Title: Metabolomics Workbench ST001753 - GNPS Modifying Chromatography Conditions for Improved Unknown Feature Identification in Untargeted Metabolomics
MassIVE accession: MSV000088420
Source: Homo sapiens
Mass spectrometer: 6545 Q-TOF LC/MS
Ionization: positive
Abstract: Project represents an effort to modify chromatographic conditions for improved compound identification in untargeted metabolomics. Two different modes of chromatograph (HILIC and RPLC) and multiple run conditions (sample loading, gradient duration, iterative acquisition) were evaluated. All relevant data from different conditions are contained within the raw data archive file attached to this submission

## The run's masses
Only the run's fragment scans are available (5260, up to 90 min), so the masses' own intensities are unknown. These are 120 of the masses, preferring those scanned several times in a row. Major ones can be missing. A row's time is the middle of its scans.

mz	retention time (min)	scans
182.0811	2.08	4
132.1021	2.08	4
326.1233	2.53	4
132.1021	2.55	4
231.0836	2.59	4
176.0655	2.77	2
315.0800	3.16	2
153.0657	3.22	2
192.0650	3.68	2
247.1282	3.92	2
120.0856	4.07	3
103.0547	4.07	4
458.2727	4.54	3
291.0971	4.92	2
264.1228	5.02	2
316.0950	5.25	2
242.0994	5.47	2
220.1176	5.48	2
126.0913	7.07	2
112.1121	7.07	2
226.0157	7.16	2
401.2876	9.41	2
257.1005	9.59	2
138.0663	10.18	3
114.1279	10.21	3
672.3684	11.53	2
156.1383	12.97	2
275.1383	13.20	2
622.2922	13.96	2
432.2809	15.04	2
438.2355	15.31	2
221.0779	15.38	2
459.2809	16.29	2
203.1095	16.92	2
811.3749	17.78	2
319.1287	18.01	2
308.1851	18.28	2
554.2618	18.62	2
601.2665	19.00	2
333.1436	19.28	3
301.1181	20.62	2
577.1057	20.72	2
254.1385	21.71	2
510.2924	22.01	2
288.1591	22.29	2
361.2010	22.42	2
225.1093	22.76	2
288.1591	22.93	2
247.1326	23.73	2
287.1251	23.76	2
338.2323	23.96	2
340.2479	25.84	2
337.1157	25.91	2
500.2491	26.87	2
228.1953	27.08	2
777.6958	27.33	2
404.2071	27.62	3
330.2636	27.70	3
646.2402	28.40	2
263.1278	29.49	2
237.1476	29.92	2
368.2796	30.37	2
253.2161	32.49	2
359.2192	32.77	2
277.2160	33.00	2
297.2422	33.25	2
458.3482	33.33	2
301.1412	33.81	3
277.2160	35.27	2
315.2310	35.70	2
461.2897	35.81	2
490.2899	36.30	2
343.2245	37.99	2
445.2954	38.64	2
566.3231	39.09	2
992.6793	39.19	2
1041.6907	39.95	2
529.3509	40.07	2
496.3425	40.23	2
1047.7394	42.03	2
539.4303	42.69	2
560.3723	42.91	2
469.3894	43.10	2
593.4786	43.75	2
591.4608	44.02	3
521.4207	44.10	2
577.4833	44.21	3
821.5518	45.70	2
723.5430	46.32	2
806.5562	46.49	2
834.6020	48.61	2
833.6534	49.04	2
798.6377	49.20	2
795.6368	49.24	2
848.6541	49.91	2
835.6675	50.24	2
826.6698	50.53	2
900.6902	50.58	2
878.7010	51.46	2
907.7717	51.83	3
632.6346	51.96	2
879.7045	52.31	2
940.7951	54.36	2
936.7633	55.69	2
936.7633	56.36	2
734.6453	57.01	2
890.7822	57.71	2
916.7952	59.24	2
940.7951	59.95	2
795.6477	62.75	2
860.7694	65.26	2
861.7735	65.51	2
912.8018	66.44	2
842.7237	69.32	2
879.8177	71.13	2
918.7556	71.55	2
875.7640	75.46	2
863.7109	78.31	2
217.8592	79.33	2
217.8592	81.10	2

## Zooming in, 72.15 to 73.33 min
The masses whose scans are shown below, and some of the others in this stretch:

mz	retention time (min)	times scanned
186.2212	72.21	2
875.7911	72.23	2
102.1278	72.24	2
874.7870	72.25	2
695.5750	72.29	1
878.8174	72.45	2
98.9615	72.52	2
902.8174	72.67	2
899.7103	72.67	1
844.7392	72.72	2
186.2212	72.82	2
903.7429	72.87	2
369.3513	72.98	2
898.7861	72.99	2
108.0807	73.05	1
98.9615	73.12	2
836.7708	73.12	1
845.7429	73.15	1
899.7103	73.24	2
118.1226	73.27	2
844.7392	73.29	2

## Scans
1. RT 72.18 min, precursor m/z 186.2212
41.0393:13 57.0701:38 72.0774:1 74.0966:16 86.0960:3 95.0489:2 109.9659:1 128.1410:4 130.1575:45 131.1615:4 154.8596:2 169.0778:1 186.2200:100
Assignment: Best ion formula, uncertain: C12H28N+. This spectrum alone may not be enough to confirm it.
Peaks: m/z 186.2200 C12H28N+ (precursor); m/z 86.0960 C5H12N+; m/z 74.0966 C4H12N+; m/z 57.0701 C4H9+; m/z 41.0393 C3H5+

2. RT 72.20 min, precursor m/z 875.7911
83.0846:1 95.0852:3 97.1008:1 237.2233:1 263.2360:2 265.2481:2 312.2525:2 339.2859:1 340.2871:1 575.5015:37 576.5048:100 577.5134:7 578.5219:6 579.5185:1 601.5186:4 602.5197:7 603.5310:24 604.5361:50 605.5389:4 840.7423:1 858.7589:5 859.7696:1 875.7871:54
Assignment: The ion is C55H104NO6+. The selected precursor is its M+1 isotope peak.

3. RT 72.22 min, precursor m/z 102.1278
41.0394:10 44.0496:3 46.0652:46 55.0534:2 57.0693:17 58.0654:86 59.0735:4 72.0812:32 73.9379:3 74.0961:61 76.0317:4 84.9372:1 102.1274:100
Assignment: [M+H]+ of C6H15N; a weak lead is Triethylamine, CCN(CC)CC or something close to it.
Peaks: m/z 102.1274 C6H16N+ (precursor); m/z 74.0961 C4H12N+ (loss of C2H4); m/z 72.0812 C4H10N+ (loss of C2H6); m/z 58.0654 C3H8N+ (loss of C3H8); m/z 57.0693 C4H9+ (loss of C2H7N); m/z 46.0652 C2H8N+ (loss of C4H8); m/z 41.0394 C3H5+
Structure candidates for C6H15N [M+H]+, most likely first: Triethylamine, CCN(CC)CC 0.47; not listed 0.53

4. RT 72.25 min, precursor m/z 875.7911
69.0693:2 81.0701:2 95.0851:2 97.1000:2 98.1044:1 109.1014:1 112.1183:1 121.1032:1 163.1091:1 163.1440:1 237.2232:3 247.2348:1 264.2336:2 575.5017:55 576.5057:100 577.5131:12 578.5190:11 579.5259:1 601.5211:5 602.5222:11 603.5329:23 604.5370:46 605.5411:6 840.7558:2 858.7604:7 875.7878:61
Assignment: The ion is C55H104NO6+. The selected precursor is its M+1 isotope peak.

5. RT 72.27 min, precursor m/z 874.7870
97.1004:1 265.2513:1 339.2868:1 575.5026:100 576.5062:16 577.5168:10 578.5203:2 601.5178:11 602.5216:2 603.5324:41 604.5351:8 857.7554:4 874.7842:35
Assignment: [M+NH4]+ of TG 52:3, C55H100O6 (rule-based lipid annotation). Only the total of carbons and double bonds is known.
Peaks: m/z 874.7842 C55H104NO6+ (precursor); m/z 857.7554 C55H101O6+ (loss of NH3); m/z 603.5324 C39H71O4+; m/z 601.5178 C39H69O4+; m/z 577.5168 C37H69O4+; m/z 575.5026 C37H67O4+

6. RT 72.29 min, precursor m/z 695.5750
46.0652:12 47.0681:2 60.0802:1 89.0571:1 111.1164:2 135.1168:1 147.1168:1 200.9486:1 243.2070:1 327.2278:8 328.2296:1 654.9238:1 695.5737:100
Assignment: Small ions: 147.1168 C11H15+, 135.1168 C10H15+, 111.1164 C8H15+, 60.0802 C3H10N+, 46.0652 C2H8N+.

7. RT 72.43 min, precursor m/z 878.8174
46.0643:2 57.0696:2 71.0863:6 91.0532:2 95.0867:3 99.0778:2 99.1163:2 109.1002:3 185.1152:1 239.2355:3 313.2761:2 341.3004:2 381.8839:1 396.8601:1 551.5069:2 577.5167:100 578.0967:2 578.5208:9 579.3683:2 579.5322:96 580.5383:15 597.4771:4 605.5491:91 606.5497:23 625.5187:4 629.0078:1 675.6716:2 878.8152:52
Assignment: Lipid: TG 52:1 (C55H104O6, [M+NH4]+). Sum composition; the individual chains are not resolved.
Peaks: m/z 878.8152 C55H108NO6+ (precursor); m/z 605.5491 C39H73O4+; m/z 579.5322 C37H71O4+; m/z 577.5167 C37H69O4+; m/z 71.0863 C5H11+

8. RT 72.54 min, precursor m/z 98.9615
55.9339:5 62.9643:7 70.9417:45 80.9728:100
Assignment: Reads as inorganic or metal-containing ion.

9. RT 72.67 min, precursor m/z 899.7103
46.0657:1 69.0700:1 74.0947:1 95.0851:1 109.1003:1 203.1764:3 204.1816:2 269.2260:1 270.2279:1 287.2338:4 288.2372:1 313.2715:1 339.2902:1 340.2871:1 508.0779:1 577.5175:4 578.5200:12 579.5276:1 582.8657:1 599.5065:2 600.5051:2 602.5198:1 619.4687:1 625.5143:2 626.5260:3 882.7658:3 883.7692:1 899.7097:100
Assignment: Small ions: 109.1003 C8H13+, 95.0851 C7H11+, 69.0700 C5H9+, 46.0657 C2H8N+.

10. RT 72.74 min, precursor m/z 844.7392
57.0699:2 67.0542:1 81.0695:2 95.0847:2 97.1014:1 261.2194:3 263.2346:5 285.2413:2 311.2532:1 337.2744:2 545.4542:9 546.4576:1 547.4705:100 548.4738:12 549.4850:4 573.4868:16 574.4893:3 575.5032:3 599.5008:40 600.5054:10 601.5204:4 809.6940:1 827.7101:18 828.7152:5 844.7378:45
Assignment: Level 3: TG 50:4 | C53H94O6 | [M+NH4]+. Only the total of carbons and double bonds is known.
Peaks: m/z 844.7378 C53H98NO6+ (precursor); m/z 827.7101 C53H95O6+ (loss of NH3); m/z 601.5204 C39H69O4+; m/z 599.5008 C39H67O4+; m/z 573.4868 C37H65O4+; m/z 547.4705 C35H63O4+; m/z 545.4542 C35H61O4+

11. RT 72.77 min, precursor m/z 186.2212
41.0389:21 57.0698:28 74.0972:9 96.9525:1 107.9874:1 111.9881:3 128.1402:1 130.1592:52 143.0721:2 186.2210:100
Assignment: The ion is C12H28N+. Class: Organonitrogen compounds.
Peaks: m/z 186.2210 C12H28N+ (precursor); m/z 130.1592 C8H20N+ (loss of C4H8); m/z 74.0972 C4H12N+; m/z 57.0698 C4H9+; m/z 41.0389 C3H5+

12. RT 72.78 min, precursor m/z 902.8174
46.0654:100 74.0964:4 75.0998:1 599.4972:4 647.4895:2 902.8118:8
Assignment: The ion is C57H108NO6+.

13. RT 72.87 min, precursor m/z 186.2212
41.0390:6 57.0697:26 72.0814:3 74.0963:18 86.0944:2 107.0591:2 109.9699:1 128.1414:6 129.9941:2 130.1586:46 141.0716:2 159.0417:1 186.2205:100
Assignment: The ion is C12H28N+. Class: Organonitrogen compounds.
Peaks: m/z 186.2205 C12H28N+ (precursor); m/z 130.1586 C8H20N+ (loss of C4H8); m/z 74.0963 C4H12N+; m/z 72.0814 C4H10N+; m/z 57.0697 C4H9+; m/z 41.0390 C3H5+

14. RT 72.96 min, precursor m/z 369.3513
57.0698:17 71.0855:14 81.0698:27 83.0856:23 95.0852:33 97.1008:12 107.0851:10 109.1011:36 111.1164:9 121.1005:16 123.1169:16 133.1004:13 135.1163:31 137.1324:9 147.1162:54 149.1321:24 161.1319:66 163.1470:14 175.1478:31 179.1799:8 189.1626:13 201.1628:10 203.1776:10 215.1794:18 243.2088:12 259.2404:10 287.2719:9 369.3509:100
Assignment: The ion is C27H45+. Class: Steroids and steroid derivatives.
Peaks: m/z 369.3509 C27H45+ (precursor); m/z 287.2719 C21H35+ (loss of C6H10); m/z 259.2404 C19H31+; m/z 215.1794 C16H23+; m/z 201.1628 C15H21+; m/z 189.1626 C14H21+; m/z 179.1799 C13H23+; m/z 175.1478 C13H19+; m/z 163.1470 C12H19+; m/z 161.1319 C12H17+; m/z 149.1321 C11H17+; m/z 147.1162 C11H15+; m/z 137.1324 C10H17+; m/z 135.1163 C10H15+; m/z 133.1004 C10H13+; m/z 123.1169 C9H15+; m/z 121.1005 C9H13+; m/z 111.1164 C8H15+; m/z 109.1011 C8H13+; m/z 107.0851 C8H11+; m/z 97.1008 C7H13+; m/z 95.0852 C7H11+; m/z 83.0856 C6H11+; m/z 81.0698 C6H9+; m/z 71.0855 C5H11+; m/z 57.0698 C4H9+

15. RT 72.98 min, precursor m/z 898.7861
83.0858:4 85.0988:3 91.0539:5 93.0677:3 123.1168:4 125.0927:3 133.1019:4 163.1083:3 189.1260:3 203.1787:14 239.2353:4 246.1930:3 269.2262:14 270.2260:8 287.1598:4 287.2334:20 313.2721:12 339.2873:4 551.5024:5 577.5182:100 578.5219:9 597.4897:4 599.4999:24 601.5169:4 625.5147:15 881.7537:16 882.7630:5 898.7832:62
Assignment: Level 3: TG 54:5 | C57H100O6 | [M+NH4]+. Sum composition; the individual chains are not resolved.
Peaks: m/z 898.7832 C57H104NO6+ (precursor); m/z 881.7537 C57H101O6+ (loss of NH3); m/z 625.5147 C41H69O4+; m/z 599.4999 C39H67O4+; m/z 577.5182 C37H69O4+; m/z 551.5024 C35H67O4+; m/z 313.2721 C19H37O3+; m/z 269.2262 C20H29+; m/z 203.1787 C15H23+; m/z 91.0539 C7H7+

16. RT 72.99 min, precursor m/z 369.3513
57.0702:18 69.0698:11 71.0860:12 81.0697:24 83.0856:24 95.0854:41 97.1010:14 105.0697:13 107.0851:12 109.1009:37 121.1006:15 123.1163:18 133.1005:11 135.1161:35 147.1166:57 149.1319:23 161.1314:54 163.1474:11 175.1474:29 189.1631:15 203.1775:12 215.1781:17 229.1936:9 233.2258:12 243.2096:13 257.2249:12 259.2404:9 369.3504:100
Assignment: The ion is C27H45+. Class: Steroids and steroid derivatives.
Peaks: m/z 369.3504 C27H45+ (precursor); m/z 259.2404 C19H31+; m/z 257.2249 C19H29+; m/z 243.2096 C18H27+; m/z 233.2258 C17H29+; m/z 229.1936 C17H25+; m/z 215.1781 C16H23+; m/z 189.1631 C14H21+; m/z 175.1474 C13H19+; m/z 163.1474 C12H19+; m/z 161.1314 C12H17+; m/z 149.1319 C11H17+; m/z 147.1166 C11H15+; m/z 135.1161 C10H15+; m/z 133.1005 C10H13+; m/z 123.1163 C9H15+; m/z 121.1006 C9H13+; m/z 109.1009 C8H13+; m/z 107.0851 C8H11+; m/z 105.0697 C8H9+; m/z 97.1010 C7H13+; m/z 95.0854 C7H11+; m/z 83.0856 C6H11+; m/z 81.0697 C6H9+; m/z 71.0860 C5H11+; m/z 69.0698 C5H9+; m/z 57.0702 C4H9+

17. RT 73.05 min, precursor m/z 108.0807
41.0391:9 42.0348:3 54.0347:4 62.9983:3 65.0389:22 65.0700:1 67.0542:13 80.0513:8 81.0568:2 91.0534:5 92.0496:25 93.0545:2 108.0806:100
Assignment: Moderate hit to 2,6-Dimethylpyridine, c1cc(C)nc(C)c1; C7H9N as [M+H]+. The formula is firmer than the structure.
Peaks: m/z 108.0806 C7H10N+ (precursor); m/z 92.0496 C6H6N+ (loss of CH4); m/z 67.0542 C5H7+ (loss of C2H3N); m/z 65.0389 C5H5+ (loss of C2H5N); m/z 41.0391 C3H5+ (loss of C4H5N)

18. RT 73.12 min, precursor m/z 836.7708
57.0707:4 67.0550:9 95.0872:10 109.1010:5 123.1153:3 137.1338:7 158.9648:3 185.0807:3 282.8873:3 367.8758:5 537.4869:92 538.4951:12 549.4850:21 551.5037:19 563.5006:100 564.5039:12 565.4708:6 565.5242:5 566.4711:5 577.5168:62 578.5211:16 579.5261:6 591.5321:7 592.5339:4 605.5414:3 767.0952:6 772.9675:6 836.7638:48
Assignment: triacylglycerol; TG 49:1; C52H98O6; [M+NH4]+.
Peaks: m/z 836.7638 C52H102NO6+ (precursor); m/z 591.5321 C38H71O4+; m/z 577.5168 C37H69O4+; m/z 563.5006 C36H67O4+; m/z 551.5037 C35H67O4+; m/z 549.4850 C35H65O4+; m/z 537.4869 C34H65O4+; m/z 109.1010 C8H13+; m/z 67.0550 C5H7+

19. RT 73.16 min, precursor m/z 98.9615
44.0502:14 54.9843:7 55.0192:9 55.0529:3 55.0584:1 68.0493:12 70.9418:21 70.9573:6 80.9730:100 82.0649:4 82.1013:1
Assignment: Reads as inorganic or metal-containing ion.

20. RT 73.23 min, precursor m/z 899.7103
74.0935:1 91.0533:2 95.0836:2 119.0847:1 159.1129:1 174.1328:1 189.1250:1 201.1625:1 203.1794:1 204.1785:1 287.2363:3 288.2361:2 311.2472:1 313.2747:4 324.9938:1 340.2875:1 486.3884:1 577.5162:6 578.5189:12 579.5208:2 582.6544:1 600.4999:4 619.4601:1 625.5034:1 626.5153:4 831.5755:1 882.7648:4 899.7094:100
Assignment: Best ion formula, uncertain: C57H96NaO6+. This spectrum alone may not be enough to confirm it.

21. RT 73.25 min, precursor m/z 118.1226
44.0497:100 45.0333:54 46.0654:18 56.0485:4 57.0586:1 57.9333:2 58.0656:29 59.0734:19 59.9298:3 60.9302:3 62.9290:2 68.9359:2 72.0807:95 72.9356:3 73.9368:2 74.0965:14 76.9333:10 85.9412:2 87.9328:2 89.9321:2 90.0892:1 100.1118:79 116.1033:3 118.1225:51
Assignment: [M+H]+, C6H15NO, CCN(CC)CCO, N,N-Diethylethanolamine [level 2] A positional isomer or stereoisomer could give the same spectrum. Compound class: Organic nitrogen compounds > Organonitrogen compounds.
Peaks: m/z 118.1225 C6H16NO+ (precursor); m/z 100.1118 C6H14N+ (loss of H2O); m/z 74.0965 C4H12N+ (loss of C2H4O); m/z 72.0807 C4H10N+ (loss of C2H6O); m/z 58.0656 C3H8N+ (loss of C3H8O); m/z 56.0485 C3H6N+; m/z 46.0654 C2H8N+ (loss of C4H8O); m/z 45.0333 C2H5O+ (loss of C4H11N); m/z 44.0497 C2H6N+ (loss of C4H10O)

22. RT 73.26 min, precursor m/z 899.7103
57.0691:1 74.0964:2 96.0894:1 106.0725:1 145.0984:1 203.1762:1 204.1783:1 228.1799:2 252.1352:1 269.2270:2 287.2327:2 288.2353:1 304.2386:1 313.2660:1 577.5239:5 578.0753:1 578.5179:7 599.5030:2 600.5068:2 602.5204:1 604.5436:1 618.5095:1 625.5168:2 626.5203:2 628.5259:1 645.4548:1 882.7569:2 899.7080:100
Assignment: Small ions: 74.0964 C4H12N+, 57.0691 C4H9+.

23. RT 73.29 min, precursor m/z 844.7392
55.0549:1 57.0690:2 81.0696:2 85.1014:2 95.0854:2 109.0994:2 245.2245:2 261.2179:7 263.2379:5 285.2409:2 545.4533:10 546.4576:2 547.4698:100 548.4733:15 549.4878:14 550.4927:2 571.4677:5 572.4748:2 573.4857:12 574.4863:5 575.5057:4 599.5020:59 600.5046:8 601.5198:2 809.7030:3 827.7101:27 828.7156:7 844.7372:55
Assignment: triacylglycerol; TG 50:4; C53H94O6; [M+NH4]+.
Peaks: m/z 844.7372 C53H98NO6+ (precursor); m/z 827.7101 C53H95O6+ (loss of NH3); m/z 599.5020 C39H67O4+; m/z 573.4857 C37H65O4+; m/z 549.4878 C35H65O4+; m/z 547.4698 C35H63O4+; m/z 545.4533 C35H61O4+

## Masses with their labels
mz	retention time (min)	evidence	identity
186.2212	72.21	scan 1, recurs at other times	tentatively C12H28N+ (perhaps background, or a peak's tail)
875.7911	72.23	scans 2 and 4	perhaps an isotope peak of C55H104NO6+
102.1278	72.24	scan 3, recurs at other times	tentatively Triethylamine or an isomer, C6H15N [M+H]+, usually a lab contaminant (perhaps background, or a peak's tail)
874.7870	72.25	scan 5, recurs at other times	TG 52:3, C55H100O6 [M+NH4]+ (perhaps background, or a peak's tail)
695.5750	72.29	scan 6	not assigned
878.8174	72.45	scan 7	TG 52:1, C55H104O6 [M+NH4]+
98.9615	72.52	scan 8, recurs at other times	probably an inorganic or metal-containing ion (perhaps background, or a peak's tail)
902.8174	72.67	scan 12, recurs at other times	C57H108NO6+ (perhaps background, or a peak's tail)
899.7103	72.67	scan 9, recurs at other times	not assigned (perhaps background, or a peak's tail)
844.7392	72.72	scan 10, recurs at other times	TG 50:4, C53H94O6 [M+NH4]+ (perhaps background, or a peak's tail)
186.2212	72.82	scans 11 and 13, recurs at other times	C12H28N+ (perhaps background, or a peak's tail)
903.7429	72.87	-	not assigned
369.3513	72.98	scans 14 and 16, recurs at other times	C27H45+ (perhaps background, or a peak's tail)
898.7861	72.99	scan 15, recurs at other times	TG 54:5, C57H100O6 [M+NH4]+ (perhaps background, or a peak's tail)
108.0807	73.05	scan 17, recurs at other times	tentatively 2,6-Dimethylpyridine or an isomer, C7H9N [M+H]+, usually a lab contaminant (perhaps background, or a peak's tail)
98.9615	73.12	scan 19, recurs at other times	probably an inorganic or metal-containing ion (perhaps background, or a peak's tail)
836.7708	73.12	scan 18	TG 49:1, C52H98O6 [M+NH4]+
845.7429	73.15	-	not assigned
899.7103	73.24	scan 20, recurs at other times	tentatively C57H96NaO6+ (perhaps background, or a peak's tail)
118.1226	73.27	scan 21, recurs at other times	putatively N,N-Diethylethanolamine, C6H15NO [M+H]+, usually a lab contaminant (perhaps background, or a peak's tail)
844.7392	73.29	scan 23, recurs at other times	TG 50:4, C53H94O6 [M+NH4]+ (perhaps background, or a peak's tail)